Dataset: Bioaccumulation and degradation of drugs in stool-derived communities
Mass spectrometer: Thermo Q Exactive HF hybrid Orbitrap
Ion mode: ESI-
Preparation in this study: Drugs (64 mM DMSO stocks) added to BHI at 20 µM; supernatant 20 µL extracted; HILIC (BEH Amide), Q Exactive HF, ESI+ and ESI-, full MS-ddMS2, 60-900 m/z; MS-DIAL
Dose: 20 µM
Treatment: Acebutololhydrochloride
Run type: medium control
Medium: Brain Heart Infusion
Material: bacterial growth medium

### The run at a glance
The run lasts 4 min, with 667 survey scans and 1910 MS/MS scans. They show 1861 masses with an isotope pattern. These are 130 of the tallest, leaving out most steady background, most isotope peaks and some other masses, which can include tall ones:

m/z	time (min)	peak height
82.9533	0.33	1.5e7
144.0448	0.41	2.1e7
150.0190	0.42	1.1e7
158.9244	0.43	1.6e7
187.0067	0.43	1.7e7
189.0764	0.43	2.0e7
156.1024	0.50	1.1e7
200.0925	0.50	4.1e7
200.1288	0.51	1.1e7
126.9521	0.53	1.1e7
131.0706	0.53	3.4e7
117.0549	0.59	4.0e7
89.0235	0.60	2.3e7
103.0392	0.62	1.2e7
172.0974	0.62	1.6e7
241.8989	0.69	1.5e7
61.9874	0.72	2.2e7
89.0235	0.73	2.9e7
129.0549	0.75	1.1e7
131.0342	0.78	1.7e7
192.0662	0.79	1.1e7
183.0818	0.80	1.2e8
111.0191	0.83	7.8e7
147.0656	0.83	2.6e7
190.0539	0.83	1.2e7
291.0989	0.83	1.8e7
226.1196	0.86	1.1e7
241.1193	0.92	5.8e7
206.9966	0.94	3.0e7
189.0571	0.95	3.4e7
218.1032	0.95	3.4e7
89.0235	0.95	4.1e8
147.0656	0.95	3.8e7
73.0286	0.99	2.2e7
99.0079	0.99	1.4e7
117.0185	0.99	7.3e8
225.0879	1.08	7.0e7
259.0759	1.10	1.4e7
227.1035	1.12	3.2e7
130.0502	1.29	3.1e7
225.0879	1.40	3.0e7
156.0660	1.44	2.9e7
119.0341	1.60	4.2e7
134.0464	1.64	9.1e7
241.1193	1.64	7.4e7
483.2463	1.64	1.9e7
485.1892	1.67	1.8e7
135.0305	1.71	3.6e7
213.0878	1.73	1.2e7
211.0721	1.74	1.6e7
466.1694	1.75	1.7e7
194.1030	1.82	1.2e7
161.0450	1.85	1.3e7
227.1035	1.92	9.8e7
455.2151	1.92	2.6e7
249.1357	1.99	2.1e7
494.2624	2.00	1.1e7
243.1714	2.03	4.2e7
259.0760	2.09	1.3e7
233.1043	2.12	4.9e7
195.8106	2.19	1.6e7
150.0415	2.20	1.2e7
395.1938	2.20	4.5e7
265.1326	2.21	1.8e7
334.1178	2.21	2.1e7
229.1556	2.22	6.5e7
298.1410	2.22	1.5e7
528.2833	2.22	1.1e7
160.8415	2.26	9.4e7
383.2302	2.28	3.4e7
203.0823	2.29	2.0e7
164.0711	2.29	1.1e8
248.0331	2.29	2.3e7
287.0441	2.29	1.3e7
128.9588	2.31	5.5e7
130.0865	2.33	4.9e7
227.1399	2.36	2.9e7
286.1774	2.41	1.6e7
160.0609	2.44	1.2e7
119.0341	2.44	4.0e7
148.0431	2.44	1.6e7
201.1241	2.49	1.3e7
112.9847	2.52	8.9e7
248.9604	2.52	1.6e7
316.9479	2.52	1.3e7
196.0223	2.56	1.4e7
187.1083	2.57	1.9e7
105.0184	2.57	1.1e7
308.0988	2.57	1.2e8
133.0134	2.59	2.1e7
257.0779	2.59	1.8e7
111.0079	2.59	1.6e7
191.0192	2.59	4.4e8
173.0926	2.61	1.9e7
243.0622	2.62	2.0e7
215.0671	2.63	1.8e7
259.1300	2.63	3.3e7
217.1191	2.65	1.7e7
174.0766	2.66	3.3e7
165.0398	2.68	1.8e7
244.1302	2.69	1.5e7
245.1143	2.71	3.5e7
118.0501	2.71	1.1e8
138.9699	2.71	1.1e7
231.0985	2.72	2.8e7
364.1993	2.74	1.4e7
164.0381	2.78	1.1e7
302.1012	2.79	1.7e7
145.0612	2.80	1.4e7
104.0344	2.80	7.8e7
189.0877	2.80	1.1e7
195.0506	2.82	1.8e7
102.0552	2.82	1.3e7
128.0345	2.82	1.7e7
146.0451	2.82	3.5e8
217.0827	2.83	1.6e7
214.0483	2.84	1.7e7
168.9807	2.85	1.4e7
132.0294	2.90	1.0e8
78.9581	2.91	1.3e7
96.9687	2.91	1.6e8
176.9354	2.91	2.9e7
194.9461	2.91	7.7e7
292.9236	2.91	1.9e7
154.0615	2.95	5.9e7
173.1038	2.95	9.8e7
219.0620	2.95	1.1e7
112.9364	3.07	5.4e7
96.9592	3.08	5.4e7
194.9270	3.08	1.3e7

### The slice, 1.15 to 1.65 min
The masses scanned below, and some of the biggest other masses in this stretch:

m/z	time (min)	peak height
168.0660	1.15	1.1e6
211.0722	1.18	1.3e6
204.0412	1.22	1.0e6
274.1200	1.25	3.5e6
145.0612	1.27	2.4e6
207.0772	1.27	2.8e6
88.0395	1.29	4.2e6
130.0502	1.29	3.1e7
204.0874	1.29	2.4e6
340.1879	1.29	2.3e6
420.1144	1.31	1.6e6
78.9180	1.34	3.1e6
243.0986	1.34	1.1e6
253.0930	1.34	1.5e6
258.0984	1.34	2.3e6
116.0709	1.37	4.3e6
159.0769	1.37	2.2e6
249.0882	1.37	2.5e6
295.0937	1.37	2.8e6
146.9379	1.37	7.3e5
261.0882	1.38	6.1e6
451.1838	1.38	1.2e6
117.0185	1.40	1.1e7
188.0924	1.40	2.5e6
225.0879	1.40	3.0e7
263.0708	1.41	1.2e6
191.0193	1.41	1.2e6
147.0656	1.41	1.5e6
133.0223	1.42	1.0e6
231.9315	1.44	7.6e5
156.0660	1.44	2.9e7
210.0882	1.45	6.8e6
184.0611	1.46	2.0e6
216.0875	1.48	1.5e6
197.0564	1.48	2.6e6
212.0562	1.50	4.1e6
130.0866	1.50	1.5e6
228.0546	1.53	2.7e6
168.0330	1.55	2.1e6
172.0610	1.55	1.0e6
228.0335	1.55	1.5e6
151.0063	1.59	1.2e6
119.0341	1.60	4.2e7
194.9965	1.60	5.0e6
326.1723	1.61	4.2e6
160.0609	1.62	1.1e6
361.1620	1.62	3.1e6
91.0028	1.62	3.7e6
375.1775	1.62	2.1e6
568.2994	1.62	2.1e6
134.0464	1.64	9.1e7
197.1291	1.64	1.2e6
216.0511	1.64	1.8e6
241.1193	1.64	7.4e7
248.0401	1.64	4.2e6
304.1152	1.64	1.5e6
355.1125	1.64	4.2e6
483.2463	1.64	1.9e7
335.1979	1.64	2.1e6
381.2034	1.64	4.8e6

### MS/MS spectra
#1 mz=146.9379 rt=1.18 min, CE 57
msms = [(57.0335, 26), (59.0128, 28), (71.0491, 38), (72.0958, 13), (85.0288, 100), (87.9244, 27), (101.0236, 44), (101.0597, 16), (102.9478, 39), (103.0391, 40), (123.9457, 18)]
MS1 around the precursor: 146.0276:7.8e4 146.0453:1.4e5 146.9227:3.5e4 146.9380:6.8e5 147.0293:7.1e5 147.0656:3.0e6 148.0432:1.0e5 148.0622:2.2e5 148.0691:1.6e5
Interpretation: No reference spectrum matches. No confident formula. Losses from the precursor: CO2 to 102.9478. The spectrum may be mixed.

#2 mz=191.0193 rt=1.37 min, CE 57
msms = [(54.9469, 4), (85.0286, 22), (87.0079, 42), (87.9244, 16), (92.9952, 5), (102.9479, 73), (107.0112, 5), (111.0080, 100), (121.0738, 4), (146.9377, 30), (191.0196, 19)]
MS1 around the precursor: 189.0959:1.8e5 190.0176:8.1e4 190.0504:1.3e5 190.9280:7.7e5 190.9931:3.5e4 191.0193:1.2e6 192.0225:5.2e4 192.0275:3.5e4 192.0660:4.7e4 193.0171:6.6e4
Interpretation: Likely Citric acid, O=C(O)CC(O)(CC(=O)O)C(=O)O (C6H8O7, [M-H]-). Estimated probability 0.87. Likely class: Carboxylic acids and derivatives.
Ranked candidates for C6H8O7 [M-H]-: Citric acid, O=C(O)CC(O)(CC(=O)O)C(=O)O 0.87 | none of these 0.13
Annotated peaks: 85.0286 C4H5O2- | 87.0079 C3H3O3- | 111.0080 C5H3O3- | 191.0196 C6H7O7- precursor

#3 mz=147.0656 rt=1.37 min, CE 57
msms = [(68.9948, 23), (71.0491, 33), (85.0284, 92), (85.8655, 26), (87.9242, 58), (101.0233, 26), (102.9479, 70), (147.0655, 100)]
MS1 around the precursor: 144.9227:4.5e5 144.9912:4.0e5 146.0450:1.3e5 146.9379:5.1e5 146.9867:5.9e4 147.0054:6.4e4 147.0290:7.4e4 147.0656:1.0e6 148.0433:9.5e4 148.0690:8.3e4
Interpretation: Tentative composition C6H11O4-.

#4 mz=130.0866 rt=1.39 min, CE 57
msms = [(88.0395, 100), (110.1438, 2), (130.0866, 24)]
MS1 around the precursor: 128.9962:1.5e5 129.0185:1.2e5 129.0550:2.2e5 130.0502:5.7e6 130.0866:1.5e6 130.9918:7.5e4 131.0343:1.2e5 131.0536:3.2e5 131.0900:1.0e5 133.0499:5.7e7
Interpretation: Ion formula C6H12NO2-; adduct and structure open. A better scan would help confirm this. Estimated probability 0.92. The spectrum may be mixed.
Annotated peaks: 88.0395 C3H6NO2- | 130.0866 C6H12NO2- precursor

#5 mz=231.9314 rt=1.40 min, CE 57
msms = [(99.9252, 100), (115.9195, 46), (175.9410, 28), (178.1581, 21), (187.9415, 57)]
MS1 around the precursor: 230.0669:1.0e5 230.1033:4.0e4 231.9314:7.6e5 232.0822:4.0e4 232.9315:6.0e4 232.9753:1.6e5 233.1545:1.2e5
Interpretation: Likely inorganic or metal-containing ion. Estimated probability 0.65.

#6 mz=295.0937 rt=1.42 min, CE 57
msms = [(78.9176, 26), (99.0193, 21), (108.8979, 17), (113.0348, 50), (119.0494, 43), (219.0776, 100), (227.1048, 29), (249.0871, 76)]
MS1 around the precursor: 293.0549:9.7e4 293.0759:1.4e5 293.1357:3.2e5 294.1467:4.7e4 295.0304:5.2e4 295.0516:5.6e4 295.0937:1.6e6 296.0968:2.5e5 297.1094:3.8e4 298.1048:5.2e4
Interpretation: Tentative composition C13H15N2O6-. Estimated probability 0.84.
Annotated peaks: 99.0193 C3H3N2O2- | 113.0348 C4H5N2O2- | 119.0494 C8H7O- | 219.0776 C11H11N2O3- | 249.0871 C12H13N2O4-

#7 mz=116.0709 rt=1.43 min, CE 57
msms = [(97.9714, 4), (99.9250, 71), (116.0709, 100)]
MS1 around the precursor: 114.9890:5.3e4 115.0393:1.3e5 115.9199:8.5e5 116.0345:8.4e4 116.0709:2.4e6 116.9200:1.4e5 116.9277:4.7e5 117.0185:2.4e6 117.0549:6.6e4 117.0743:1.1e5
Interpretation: Ion formula C5H10NO2-; adduct and structure open. A better scan would help confirm this.

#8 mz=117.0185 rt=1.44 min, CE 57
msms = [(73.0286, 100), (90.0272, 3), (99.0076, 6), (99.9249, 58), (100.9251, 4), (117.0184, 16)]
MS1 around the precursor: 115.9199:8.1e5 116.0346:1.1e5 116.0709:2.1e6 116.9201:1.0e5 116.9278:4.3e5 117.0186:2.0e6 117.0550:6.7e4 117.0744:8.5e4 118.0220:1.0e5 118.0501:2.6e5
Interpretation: Likely Succinic acid, O=C(O)CCC(=O)O (C4H6O4, [M-H]-). Estimated probability 0.75.
Ranked candidates for C4H6O4 [M-H]-: Succinic acid, O=C(O)CCC(=O)O 0.75 | none of these 0.25
Annotated peaks: 73.0286 C3H5O2- | 99.0076 C4H3O3- | 117.0184 C4H5O4- precursor

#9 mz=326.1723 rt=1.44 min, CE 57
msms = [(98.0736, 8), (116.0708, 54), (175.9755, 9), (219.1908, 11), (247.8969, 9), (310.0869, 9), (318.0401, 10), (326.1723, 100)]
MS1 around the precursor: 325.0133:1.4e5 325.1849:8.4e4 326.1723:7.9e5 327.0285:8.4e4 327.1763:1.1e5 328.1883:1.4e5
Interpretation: C15H24N3O5-; most likely C15H25N3O5 as [M-H]-. No structure assigned. A better scan would help confirm this. Estimated probability 0.88.
Ranked candidates for C15H25N3O5 [M-H]-: CC(C)C(NC(=O)C(NC(=O)C1CCC(=O)N1)C(C)C)C(=O)O (in silico) 0.17 | none of these 0.83
Annotated peaks: 116.0708 C5H10NO2- | 326.1723 C15H24N3O5- precursor

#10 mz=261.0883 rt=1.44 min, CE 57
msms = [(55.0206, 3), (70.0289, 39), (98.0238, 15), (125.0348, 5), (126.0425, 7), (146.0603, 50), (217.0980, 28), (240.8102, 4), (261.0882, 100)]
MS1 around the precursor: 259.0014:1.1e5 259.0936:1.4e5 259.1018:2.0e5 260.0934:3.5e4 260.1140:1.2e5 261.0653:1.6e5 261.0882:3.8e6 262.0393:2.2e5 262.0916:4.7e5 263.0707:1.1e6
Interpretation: [M-H]- of C13H14N2O4; a weak lead is O=C(O)CC1NC(=O)C(Cc2ccccc2)NC1=O or something close to it. Estimated probability 0.67. Likely class: Carboxylic acids and derivatives.
Annotated peaks: 70.0289 C3H4NO- | 98.0238 C4H4NO2- | 125.0348 C5H5N2O2- | 146.0603 C9H8NO- | 217.0980 C12H13N2O2- | 261.0882 C13H13N2O4- precursor

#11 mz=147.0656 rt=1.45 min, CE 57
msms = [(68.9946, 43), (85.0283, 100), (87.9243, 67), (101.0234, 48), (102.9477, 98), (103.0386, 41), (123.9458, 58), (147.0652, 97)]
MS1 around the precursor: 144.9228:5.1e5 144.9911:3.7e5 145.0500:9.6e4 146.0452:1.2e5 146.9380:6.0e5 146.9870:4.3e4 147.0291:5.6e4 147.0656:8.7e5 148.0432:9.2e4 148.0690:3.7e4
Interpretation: Ion formula C6H11O4-; adduct and structure open. A better scan would help confirm this.

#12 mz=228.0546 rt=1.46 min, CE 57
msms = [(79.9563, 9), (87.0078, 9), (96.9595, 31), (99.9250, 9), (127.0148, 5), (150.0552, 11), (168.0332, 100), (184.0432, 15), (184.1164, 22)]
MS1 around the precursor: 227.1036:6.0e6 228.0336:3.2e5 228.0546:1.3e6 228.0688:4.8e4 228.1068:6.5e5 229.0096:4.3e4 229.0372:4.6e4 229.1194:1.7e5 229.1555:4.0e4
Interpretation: C6H14NO6S-; most likely C4H11NO4S as [M+CH3COO]-. No structure assigned. Estimated probability 0.72. Likely class: Organic sulfuric acids and derivatives.
Ranked candidates for C4H11NO4S [M+CH3COO]-: [2-(dimethylamino)ethoxy]sulfonic acid, CN(C)CCOS(=O)(=O)O 0.10 | (2-amino-2-methylpropyl) hydrogen sulfate, CC(C)(N)COS(=O)(=O)O 0.04 | 2-(ethylamino)ethyl hydrogen sulfate, CCNCCOS(=O)(=O)O 0.03 | none of these 0.83
Annotated peaks: 87.0078 C3H3O3- | 96.9595 HO4S- | 168.0332 C4H10NO4S-

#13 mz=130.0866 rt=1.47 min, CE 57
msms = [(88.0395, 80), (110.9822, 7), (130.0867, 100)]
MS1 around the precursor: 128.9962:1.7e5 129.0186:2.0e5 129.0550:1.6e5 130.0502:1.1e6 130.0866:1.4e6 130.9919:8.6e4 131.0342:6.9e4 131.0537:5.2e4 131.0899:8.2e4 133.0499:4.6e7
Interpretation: Ion formula C6H12NO2-; adduct and structure open. A better scan would help confirm this. Estimated probability 0.93.
Annotated peaks: 88.0395 C3H6NO2- | 130.0867 C6H12NO2- precursor

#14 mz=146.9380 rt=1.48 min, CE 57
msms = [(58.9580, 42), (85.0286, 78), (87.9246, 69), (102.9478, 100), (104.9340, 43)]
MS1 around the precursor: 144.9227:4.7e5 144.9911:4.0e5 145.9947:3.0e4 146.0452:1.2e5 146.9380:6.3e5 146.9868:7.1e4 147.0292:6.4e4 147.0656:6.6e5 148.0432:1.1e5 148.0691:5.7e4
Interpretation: Likely inorganic or metal-containing ion. Estimated probability 0.65. The spectrum may be mixed.

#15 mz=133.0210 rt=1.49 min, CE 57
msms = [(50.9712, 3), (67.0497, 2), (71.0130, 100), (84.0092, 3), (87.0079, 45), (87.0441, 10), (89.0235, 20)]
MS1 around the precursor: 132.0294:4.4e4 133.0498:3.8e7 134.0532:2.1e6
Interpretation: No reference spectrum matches. No confident formula. The spectrum may be mixed.

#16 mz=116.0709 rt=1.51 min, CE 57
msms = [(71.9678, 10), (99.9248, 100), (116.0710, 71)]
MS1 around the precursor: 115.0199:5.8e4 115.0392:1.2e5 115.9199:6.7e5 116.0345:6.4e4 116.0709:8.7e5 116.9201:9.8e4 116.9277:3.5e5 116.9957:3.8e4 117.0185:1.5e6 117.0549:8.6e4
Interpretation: Ion formula C5H10NO2-; adduct and structure open. A better scan would help confirm this.

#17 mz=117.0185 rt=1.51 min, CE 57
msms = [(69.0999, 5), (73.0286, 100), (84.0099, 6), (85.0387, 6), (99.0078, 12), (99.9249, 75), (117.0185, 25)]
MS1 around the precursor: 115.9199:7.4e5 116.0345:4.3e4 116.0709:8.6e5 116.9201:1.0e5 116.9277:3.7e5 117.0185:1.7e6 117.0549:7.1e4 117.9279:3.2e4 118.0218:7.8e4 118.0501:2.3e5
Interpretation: Likely Succinic acid, O=C(O)CCC(=O)O (C4H6O4, [M-H]-). Estimated probability 0.75.
Ranked candidates for C4H6O4 [M-H]-: Succinic acid, O=C(O)CCC(=O)O 0.75 | none of these 0.25
Annotated peaks: 73.0286 C3H5O2- | 99.0078 C4H3O3- | 117.0185 C4H5O4- precursor

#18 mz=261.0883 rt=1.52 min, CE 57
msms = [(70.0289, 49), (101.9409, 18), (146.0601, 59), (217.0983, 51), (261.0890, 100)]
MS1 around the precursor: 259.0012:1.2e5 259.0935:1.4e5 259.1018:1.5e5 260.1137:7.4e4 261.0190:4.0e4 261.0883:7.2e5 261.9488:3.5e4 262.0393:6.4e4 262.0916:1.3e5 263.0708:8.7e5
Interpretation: [M-H]- of C13H14N2O4; a weak lead is O=C(O)CC1NC(=O)C(Cc2ccccc2)NC1=O or something close to it. Estimated probability 0.64. Likely class: Carboxylic acids and derivatives.
Annotated peaks: 70.0289 C3H4NO- | 146.0601 C9H8NO- | 217.0983 C12H13N2O2- | 261.0890 C13H13N2O4- precursor

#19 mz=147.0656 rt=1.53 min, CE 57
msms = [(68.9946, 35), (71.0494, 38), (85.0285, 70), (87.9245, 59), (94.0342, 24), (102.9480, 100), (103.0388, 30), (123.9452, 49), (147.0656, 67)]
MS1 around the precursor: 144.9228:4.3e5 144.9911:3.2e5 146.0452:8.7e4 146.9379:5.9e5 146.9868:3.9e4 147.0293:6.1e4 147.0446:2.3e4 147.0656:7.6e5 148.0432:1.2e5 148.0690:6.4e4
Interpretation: Ion formula C6H11O4-; adduct and structure open. A better scan would help confirm this. Some main peaks are unassigned, so the spectrum may be mixed. The spectrum may be mixed.

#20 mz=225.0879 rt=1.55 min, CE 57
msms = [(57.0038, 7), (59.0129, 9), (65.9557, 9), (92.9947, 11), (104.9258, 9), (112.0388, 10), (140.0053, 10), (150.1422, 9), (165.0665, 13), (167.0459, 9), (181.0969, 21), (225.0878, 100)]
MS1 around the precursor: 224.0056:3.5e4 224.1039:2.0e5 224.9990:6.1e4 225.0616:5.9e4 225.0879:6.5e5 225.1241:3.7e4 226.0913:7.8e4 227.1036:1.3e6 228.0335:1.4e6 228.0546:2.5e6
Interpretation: Tentative composition C10H13N2O4-. Estimated probability 0.85.
Annotated peaks: 59.0129 C2H3O2- | 112.0388 C5H6NO2- | 165.0665 C8H9N2O2- | 167.0459 C7H7N2O3- | 181.0969 C9H13N2O2- | 225.0878 C10H13N2O4- precursor

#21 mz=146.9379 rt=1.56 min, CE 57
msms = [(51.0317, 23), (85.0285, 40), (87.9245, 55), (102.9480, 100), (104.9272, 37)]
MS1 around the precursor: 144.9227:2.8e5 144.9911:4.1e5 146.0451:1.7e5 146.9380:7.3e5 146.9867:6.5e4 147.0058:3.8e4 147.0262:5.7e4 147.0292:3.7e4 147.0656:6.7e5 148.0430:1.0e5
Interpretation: Likely inorganic or metal-containing ion. Estimated probability 0.65. The spectrum may be mixed.

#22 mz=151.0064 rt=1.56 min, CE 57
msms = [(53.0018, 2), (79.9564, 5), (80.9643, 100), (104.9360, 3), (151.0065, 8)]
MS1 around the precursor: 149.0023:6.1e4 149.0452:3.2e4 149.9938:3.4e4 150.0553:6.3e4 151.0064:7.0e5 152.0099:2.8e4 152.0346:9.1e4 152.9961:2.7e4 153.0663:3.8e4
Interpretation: C4H7O4S-; most likely C4H8O4S as [M-H]-. No structure assigned. A better scan would help confirm this. Estimated probability 0.78.
Ranked candidates for C4H8O4S [M-H]-: 3-oxobutane-1-sulfonic acid, CC(=O)CCS(=O)(=O)O 0.08 | C=C(CO)CS(=O)(=O)O (in silico) 0.06 | none of these 0.86
Annotated peaks: 80.9643 HO3S- | 151.0065 C4H7O4S- precursor

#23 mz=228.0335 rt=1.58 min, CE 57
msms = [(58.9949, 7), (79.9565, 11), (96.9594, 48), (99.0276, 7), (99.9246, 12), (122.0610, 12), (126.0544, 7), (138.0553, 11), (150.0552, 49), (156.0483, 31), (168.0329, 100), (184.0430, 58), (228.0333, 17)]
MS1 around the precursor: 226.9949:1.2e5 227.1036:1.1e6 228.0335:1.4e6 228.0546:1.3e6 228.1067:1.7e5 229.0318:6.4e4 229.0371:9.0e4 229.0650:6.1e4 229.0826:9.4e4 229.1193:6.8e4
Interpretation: C9H10NO4S-; most likely C9H11NO4S as [M-H]-. No structure assigned. Estimated probability 0.74. The spectrum may be mixed.
Annotated peaks: 58.9949 C2H3S- | 96.9594 HO4S- | 99.0276 C5H7S- | 122.0610 C7H8NO- | 126.0544 C6H8NO2- | 138.0553 C7H8NO2- | 150.0552 C8H8NO2- | 156.0483 C7H10NOS- | 184.0430 C8H10NO2S- | 228.0333 C9H10NO4S- precursor

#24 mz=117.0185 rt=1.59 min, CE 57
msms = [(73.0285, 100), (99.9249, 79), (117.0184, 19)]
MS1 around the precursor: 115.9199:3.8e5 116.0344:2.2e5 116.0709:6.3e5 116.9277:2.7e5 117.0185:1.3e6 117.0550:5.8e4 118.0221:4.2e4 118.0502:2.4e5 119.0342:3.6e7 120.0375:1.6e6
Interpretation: Likely Succinic acid, O=C(O)CCC(=O)O (C4H6O4, [M-H]-). Estimated probability 0.75.
Ranked candidates for C4H6O4 [M-H]-: Succinic acid, O=C(O)CCC(=O)O 0.75 | none of these 0.25
Annotated peaks: 73.0285 C3H5O2- | 117.0184 C4H5O4- precursor

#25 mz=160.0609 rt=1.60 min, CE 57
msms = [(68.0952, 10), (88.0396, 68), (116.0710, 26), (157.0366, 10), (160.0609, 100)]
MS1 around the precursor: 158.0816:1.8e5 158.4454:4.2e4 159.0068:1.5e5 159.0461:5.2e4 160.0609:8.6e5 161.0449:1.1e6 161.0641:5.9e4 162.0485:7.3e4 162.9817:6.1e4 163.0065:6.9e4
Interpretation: Ion formula C6H10NO4-; adduct and structure open. Estimated probability 0.99. Likely class: Carboxylic acids and derivatives.
Annotated peaks: 88.0396 C3H6NO2- | 116.0710 C5H10NO2- | 160.0609 C6H10NO4- precursor

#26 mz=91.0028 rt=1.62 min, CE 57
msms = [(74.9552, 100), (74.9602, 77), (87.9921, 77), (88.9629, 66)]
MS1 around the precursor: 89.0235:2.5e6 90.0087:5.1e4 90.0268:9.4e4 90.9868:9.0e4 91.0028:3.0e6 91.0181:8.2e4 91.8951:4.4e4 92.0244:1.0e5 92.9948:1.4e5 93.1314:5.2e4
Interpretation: Likely inorganic or metal-containing ion. Estimated probability 0.65.

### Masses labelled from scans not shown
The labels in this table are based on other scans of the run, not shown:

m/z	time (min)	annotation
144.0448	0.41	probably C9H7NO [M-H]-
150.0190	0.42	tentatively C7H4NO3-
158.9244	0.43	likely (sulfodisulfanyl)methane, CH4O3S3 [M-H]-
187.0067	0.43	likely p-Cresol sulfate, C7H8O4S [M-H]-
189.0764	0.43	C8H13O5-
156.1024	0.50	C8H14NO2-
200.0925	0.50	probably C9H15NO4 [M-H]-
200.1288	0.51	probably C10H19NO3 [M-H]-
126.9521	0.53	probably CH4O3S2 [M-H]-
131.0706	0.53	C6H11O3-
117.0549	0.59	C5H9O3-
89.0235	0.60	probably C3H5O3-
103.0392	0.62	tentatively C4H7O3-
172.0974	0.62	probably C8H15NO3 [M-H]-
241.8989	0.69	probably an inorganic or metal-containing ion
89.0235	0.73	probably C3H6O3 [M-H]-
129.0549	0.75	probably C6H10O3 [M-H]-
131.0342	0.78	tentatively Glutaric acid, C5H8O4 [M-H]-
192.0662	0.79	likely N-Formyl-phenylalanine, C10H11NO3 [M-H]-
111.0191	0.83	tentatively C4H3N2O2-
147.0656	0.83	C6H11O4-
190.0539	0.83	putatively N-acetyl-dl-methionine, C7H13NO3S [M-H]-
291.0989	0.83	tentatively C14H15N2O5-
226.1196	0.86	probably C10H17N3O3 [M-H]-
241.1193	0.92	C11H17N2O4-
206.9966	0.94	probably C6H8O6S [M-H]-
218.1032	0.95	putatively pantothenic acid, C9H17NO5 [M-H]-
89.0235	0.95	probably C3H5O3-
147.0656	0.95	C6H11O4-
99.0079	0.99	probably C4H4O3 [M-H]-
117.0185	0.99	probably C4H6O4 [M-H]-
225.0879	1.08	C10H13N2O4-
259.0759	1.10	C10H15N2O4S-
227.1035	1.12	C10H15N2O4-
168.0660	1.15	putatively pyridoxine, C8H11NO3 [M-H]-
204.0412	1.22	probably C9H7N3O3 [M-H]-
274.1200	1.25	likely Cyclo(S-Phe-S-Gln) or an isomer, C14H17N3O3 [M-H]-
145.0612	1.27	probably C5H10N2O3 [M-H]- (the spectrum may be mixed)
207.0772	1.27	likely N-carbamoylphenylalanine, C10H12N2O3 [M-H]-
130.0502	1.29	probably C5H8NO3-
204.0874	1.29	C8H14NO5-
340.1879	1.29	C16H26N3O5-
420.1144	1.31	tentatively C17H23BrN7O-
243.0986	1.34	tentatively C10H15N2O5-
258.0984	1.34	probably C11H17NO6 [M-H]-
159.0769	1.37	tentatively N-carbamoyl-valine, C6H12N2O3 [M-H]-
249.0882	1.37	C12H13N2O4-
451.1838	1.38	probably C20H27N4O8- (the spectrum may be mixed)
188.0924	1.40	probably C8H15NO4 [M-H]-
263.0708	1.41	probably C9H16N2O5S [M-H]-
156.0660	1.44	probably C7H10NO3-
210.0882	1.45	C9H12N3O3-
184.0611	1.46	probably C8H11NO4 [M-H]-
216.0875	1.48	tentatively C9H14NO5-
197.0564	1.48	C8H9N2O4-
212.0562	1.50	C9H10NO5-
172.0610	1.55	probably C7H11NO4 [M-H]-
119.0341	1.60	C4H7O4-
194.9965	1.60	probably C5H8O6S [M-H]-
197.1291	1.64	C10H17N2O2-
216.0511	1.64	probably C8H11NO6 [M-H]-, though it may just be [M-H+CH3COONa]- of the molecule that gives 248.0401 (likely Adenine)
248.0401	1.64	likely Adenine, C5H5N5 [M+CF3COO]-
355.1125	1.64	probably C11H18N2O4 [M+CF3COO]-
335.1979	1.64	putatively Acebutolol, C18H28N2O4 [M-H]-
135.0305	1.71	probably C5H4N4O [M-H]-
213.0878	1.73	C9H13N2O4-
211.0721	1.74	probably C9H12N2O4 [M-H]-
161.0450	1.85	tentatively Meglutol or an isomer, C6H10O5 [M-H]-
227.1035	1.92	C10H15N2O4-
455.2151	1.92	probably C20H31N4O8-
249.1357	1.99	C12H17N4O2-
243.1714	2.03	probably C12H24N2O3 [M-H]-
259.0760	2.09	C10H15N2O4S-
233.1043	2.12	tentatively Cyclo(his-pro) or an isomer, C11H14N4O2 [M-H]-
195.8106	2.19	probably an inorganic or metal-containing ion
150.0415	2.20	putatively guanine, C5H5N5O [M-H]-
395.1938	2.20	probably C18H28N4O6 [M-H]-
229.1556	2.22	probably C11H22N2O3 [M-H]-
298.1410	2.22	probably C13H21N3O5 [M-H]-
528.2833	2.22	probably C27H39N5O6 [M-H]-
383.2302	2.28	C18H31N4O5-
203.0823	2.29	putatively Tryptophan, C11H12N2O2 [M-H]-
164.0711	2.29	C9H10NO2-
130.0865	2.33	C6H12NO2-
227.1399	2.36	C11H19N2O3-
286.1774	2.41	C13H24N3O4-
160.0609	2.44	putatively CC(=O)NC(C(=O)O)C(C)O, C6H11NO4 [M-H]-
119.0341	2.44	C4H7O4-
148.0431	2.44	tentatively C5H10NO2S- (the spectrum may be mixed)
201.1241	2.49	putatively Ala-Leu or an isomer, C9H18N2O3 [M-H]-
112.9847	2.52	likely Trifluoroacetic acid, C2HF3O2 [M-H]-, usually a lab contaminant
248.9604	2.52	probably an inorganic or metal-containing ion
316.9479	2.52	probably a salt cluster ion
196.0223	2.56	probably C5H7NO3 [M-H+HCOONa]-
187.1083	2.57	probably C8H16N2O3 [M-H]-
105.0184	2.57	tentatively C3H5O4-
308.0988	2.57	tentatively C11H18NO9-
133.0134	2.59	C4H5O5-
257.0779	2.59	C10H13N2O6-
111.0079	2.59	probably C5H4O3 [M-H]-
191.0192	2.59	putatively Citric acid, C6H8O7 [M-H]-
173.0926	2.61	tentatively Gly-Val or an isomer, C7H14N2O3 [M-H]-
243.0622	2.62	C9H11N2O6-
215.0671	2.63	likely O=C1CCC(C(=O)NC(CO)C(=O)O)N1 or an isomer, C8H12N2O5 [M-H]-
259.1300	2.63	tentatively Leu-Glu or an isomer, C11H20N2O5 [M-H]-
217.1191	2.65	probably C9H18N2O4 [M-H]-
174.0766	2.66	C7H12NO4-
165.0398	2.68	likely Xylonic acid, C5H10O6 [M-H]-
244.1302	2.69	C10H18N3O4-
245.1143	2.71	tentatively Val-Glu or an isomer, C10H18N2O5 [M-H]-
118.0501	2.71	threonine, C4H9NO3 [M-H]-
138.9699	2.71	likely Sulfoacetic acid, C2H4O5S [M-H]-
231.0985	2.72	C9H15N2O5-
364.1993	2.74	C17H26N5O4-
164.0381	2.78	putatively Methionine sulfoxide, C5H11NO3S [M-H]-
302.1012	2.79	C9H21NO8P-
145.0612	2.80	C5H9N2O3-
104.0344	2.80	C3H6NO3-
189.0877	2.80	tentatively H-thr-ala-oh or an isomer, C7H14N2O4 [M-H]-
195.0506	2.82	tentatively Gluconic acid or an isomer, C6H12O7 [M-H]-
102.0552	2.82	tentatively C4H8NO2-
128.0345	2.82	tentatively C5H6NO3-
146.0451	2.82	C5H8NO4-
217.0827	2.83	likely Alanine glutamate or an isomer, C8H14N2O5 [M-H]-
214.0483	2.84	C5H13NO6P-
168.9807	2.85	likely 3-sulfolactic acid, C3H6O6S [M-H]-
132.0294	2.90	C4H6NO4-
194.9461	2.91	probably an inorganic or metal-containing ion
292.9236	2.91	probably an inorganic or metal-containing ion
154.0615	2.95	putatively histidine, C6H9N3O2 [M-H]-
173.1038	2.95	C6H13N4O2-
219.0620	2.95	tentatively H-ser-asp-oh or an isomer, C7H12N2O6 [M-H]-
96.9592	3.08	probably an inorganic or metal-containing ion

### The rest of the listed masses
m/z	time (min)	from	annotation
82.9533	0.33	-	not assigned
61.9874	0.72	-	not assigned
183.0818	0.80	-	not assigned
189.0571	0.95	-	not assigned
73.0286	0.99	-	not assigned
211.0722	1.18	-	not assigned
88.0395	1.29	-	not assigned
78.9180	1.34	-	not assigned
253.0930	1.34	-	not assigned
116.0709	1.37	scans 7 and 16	probably C5H10NO2-
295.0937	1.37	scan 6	tentatively C13H15N2O6-
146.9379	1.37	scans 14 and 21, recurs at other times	probably an inorganic or metal-containing ion (perhaps background, or a peak's tail)
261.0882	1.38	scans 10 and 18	tentatively O=C(O)CC1NC(=O)C(Cc2ccccc2)NC1=O or an isomer, C13H14N2O4 [M-H]-
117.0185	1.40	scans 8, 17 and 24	likely Succinic acid, C4H6O4 [M-H]-
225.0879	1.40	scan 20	tentatively C10H13N2O4-
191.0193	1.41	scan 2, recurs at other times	likely Citric acid, C6H8O7 [M-H]- (perhaps background, or a peak's tail)
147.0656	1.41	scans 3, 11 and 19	tentatively C6H11O4-
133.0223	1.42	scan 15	not assigned
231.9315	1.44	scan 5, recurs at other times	probably an inorganic or metal-containing ion (perhaps background, or a peak's tail)
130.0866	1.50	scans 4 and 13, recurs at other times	probably C6H12NO2- (the spectrum may be mixed) (perhaps background, or a peak's tail)
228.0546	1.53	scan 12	probably C4H11NO4S [M+CH3COO]-
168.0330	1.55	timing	probably [M-H]- of the molecule that gives 228.0546 (C4H11NO4S)
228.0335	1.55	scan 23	probably C9H11NO4S [M-H]- (the spectrum may be mixed)
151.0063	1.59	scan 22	probably C4H8O4S [M-H]-
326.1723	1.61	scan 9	probably C15H25N3O5 [M-H]-
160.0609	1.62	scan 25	C6H10NO4-
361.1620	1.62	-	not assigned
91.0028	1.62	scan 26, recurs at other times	probably an inorganic or metal-containing ion (perhaps background, or a peak's tail)
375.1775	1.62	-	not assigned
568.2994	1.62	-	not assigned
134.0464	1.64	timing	probably [M-H]- of the molecule that gives 248.0401 (likely Adenine)
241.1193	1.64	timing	probably [M-H]- of the molecule that gives 355.1125 (C11H18N2O4)
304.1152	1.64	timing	probably [M+NO3]- of the molecule that gives 355.1125 (C11H18N2O4)
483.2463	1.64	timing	probably [2M-H]- of the molecule that gives 355.1125 (C11H18N2O4)
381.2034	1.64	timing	probably [M+HCOO]- of the molecule that gives 335.1979 (putatively Acebutolol)
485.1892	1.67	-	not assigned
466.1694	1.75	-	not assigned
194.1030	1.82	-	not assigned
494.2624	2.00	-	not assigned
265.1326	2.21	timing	probably [M+Cl]- of the molecule that gives 229.1556 (C11H22N2O3)
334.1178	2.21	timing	probably [M+Cl]- of the molecule that gives 298.1410 (C13H21N3O5)
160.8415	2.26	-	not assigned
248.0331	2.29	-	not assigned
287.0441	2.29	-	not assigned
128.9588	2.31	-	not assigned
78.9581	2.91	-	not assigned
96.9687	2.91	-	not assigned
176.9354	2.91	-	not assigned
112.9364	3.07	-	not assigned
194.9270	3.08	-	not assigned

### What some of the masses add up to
- At 1.53 min, 2 masses probably come from one molecule, C4H11NO4S: 228.0546 [M+CH3COO]- and 168.0330 [M-H]-.
- At 1.64 min, 2 masses probably come from one molecule, likely Adenine (C5H5N5): 248.0401 [M+CF3COO]- and 134.0464 [M-H]-.
- At 1.64 min, 4 masses probably come from one molecule, C11H18N2O4: 355.1125 [M+CF3COO]-, 241.1193 [M-H]-, 304.1152 [M+NO3]- and 483.2463 [2M-H]-.
- At 1.64 min, 2 masses probably come from one molecule, putatively Acebutolol (C18H28N2O4): 335.1979 [M-H]- and 381.2034 [M+HCOO]-.
- At 2.22 min, 2 masses probably come from one molecule, C11H22N2O3: 229.1556 [M-H]- and 265.1326 [M+Cl]-.
- At 2.22 min, 2 masses probably come from one molecule, C13H21N3O5: 298.1410 [M-H]- and 334.1178 [M+Cl]-.